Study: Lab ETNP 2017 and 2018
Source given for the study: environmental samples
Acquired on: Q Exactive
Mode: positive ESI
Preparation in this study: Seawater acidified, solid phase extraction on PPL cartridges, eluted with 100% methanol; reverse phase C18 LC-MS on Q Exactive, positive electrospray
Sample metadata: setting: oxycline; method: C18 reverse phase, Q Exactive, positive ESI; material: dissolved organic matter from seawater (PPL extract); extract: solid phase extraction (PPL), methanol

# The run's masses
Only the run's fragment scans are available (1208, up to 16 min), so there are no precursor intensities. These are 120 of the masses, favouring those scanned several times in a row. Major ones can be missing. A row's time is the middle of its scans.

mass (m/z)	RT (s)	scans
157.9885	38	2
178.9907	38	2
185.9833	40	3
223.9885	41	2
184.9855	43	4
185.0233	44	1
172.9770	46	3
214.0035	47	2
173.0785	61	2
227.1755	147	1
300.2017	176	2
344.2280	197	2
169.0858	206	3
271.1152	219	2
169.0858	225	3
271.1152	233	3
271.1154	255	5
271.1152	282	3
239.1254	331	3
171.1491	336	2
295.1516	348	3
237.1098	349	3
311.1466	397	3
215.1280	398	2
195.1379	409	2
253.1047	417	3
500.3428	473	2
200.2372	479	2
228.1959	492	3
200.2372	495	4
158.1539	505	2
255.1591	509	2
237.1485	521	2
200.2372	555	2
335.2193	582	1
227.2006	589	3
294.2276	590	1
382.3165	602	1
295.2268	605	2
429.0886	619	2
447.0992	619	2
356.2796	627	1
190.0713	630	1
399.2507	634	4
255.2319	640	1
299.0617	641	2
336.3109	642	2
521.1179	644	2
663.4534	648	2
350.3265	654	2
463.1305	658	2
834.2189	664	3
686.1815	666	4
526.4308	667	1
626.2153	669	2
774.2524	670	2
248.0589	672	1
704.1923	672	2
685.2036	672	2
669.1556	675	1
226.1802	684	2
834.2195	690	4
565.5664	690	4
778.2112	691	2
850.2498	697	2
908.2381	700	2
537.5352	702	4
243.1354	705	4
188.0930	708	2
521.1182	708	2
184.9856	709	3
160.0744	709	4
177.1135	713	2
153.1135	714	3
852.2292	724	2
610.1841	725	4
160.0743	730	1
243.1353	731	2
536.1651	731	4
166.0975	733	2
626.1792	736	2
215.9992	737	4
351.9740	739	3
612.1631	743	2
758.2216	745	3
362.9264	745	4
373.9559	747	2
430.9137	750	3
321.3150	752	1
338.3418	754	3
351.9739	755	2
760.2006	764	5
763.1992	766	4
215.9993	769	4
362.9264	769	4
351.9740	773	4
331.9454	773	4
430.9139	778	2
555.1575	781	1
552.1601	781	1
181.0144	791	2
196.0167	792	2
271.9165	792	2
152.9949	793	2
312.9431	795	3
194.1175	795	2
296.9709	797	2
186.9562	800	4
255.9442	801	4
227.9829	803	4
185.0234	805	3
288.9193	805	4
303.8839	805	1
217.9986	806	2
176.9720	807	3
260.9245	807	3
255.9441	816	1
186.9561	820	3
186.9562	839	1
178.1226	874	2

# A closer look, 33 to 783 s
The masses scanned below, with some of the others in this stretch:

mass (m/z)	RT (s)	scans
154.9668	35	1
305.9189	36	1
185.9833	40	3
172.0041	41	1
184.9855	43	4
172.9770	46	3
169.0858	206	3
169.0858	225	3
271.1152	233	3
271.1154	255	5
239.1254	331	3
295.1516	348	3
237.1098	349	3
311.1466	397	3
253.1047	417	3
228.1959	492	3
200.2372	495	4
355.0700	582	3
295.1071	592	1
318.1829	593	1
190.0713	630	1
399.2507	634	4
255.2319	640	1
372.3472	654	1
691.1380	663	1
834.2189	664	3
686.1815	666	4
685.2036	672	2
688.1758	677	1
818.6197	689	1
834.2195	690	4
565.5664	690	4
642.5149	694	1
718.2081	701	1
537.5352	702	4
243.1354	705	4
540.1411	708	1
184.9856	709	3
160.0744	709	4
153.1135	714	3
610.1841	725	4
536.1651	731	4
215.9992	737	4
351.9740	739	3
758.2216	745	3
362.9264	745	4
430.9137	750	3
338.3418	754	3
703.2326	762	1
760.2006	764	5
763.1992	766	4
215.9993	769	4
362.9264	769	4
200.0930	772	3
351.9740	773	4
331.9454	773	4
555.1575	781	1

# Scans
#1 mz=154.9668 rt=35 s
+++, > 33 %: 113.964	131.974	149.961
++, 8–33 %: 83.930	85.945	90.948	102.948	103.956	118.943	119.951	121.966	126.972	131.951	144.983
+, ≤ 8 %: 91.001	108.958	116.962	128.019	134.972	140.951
Likely inorganic or metal-containing ion. Confidence 0.80.

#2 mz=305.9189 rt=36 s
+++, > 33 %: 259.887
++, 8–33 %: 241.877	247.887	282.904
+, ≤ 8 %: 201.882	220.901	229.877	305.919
Likely inorganic or metal-containing ion. Confidence 0.80.

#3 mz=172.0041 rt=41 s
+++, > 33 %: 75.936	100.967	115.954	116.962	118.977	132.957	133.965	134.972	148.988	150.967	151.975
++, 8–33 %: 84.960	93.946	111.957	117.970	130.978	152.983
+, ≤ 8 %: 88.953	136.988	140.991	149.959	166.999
Likely inorganic or metal-containing ion. Confidence 0.80.

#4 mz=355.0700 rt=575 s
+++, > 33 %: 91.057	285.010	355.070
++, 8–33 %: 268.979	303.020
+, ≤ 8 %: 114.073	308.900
Likely siloxane background ion. Confidence 0.95.

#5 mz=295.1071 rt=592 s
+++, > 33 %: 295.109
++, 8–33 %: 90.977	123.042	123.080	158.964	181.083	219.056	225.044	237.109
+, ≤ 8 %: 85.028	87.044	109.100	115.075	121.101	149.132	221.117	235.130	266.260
Unknown.

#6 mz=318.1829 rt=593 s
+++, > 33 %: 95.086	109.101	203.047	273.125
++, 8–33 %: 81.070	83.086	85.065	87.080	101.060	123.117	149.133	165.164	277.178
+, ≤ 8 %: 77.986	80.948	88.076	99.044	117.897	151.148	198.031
Mass differences fit C2H7N to 273.125.

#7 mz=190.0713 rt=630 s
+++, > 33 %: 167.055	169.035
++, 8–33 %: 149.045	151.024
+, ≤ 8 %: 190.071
Likely siloxane background ion. Confidence 0.95.

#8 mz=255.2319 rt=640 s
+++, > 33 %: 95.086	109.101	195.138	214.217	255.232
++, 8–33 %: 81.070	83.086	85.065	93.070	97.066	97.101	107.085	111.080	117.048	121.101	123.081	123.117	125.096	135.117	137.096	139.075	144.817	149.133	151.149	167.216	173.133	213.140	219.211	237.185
Ion C16H31O2+, likely [M+H]+ of C16H30O2; structure open. Confidence 0.85.
Peaks: 81.070 = C6H9+; 83.086 = C6H11+; 85.065 = C5H9O+; 93.070 = C7H9+; 95.086 = C7H11+; 97.066 = C6H9O+; 97.101 = C7H13+; 107.085 = C8H11+; 109.101 = C8H13+; 111.080 = C7H11O+; 121.101 = C9H13+; 123.081 = C8H11O+; 123.117 = C9H15+; 125.096 = C8H13O+; 135.117 = C10H15+; 137.096 = C9H13O+; 151.149 = C11H19+; 219.211 = C16H27+ (2 H2O lost); 255.232 = C16H31O2+ precursor

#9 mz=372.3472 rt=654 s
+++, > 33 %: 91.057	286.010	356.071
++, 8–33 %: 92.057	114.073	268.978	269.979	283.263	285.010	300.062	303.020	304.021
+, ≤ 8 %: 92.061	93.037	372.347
Ion formula C22H46NO3+; adduct and structure open. A better scan would help confirm this. Much of the strong signal is not assigned to this ion.

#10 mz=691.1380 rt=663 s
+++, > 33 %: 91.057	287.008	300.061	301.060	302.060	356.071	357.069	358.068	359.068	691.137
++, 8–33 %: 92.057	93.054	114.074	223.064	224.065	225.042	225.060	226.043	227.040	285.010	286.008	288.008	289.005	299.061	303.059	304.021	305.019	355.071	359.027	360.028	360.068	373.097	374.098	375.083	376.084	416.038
Unknown.

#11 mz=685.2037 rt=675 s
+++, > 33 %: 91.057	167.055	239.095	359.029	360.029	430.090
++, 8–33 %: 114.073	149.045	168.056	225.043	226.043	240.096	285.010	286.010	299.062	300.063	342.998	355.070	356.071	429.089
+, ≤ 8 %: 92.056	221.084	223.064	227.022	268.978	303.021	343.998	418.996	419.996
No confident match or formula.

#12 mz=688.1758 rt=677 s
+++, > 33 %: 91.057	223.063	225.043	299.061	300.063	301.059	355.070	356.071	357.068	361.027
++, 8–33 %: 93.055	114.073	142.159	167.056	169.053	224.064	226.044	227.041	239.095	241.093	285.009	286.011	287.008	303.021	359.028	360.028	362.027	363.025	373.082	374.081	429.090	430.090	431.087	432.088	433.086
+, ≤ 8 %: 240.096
Likely siloxane background ion. Confidence 0.95.

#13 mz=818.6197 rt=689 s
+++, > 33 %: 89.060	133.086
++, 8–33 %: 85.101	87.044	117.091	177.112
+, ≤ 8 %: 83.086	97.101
[M+NH4]+ of C41H84O14; a weak lead is CCCCCCCCCCCCCCCOCCOCCOCCOCCOCCOCCOCCOCCOCCOCCOCCOCCOCCO or something close to it. Confidence 0.50.
Peaks: 83.086 = C6H11+; 85.101 = C6H13+; 87.044 = C4H7O2+; 89.060 = C4H9O2+; 97.101 = C7H13+; 117.091 = C6H13O2+; 133.086 = C6H13O3+; 177.112 = C8H17O4+

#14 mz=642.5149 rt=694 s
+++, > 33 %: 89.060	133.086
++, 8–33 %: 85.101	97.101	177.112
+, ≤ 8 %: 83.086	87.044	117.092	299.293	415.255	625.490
[M+NH4]+ of C33H68O10; a weak lead is CCCCCCCCCCCCCCCOCCOCCOCCOCCOCCOCCOCCOCCOCCO or something close to it. Confidence 0.50.
Peaks: 83.086 = C6H11+; 85.101 = C6H13+; 87.044 = C4H7O2+; 89.060 = C4H9O2+; 97.101 = C7H13+; 117.092 = C6H13O2+; 133.086 = C6H13O3+; 177.112 = C8H17O4+; 415.255 = C18H39O10+; 625.490 = C33H69O10+ (NH3 lost)

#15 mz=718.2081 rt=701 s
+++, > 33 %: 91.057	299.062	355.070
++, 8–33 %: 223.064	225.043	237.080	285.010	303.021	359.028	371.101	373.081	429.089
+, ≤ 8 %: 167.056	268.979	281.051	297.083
Likely siloxane background ion. Confidence 0.95.

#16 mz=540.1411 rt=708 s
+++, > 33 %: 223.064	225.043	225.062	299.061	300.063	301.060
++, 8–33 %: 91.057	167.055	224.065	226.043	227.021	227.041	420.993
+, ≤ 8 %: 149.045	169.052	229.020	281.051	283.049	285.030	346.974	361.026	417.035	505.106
Likely siloxane background ion. Confidence 0.95.

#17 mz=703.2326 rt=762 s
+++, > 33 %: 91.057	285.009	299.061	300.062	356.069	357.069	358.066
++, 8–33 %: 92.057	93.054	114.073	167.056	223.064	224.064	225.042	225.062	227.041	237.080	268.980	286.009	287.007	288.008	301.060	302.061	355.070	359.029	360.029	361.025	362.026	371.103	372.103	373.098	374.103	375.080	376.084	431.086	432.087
Not annotated.

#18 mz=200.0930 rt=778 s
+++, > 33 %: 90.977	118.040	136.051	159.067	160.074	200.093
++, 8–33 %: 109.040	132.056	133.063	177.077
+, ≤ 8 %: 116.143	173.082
Ion formula C10H10N5+; adduct and structure open. Confidence 0.93.
Peaks: 118.040 = C6H4N3+ (C4H6N2 lost); 132.056 = C7H6N3+ (C3H4N2 lost); 159.067 = C8H7N4+ (C2H3N lost); 160.074 = C8H8N4+•; 173.082 = C9H9N4+ (HCN lost); 200.093 = C10H10N5+ precursor

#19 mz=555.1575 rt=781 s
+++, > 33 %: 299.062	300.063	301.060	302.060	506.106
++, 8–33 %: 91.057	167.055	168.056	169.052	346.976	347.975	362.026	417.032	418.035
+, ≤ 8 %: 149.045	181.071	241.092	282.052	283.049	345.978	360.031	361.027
No confident match or formula.

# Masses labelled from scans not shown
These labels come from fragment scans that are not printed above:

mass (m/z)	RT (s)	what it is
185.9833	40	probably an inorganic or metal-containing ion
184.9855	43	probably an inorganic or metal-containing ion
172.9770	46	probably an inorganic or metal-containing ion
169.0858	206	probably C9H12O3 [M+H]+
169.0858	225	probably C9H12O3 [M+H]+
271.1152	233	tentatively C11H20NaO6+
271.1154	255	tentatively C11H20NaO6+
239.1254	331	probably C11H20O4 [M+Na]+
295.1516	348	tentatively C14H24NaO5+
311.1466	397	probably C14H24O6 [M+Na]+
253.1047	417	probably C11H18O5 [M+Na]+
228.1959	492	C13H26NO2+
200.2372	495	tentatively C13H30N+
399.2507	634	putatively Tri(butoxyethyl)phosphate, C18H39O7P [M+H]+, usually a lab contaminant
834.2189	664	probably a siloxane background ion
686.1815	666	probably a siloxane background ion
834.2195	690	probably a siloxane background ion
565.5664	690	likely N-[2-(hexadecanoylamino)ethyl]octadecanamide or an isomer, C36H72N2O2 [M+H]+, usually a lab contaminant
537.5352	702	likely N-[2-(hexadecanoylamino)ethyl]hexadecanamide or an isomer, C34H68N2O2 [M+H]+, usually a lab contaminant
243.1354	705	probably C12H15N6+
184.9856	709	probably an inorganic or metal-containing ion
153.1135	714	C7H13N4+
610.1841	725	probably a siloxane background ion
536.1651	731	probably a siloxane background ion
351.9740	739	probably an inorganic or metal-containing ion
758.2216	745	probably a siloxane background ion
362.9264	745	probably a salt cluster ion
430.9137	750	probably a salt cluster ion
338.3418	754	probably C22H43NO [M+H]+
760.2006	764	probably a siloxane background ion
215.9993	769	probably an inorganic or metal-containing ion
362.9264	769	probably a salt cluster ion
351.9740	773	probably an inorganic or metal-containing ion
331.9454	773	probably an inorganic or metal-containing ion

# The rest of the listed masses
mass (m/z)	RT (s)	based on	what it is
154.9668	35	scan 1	probably an inorganic or metal-containing ion
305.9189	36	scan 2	probably an inorganic or metal-containing ion
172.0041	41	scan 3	probably an inorganic or metal-containing ion
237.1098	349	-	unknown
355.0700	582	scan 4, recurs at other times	probably a siloxane background ion (perhaps background, or a peak's tail)
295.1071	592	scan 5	unknown
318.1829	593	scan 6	unknown
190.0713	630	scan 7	probably a siloxane background ion
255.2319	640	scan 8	probably C16H30O2 [M+H]+
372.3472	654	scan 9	probably C22H46NO3+ (the spectrum may be mixed)
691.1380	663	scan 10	unknown
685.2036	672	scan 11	unknown
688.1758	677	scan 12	probably a siloxane background ion
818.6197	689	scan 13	tentatively CCCCCCCCCCCCCCCOCCOCCOCCOCCOCCOCCOCCOCCOCCOCCOCCOCCOCCO or an isomer, C41H84O14 [M+NH4]+, usually a lab contaminant
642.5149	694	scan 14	tentatively CCCCCCCCCCCCCCCOCCOCCOCCOCCOCCOCCOCCOCCOCCO or an isomer, C33H68O10 [M+NH4]+, usually a lab contaminant
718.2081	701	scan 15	probably a siloxane background ion
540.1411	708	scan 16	probably a siloxane background ion
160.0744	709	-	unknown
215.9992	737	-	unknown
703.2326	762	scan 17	unknown
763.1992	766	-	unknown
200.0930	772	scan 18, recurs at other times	C10H10N5+ (perhaps background, or a peak's tail)
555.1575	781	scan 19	unknown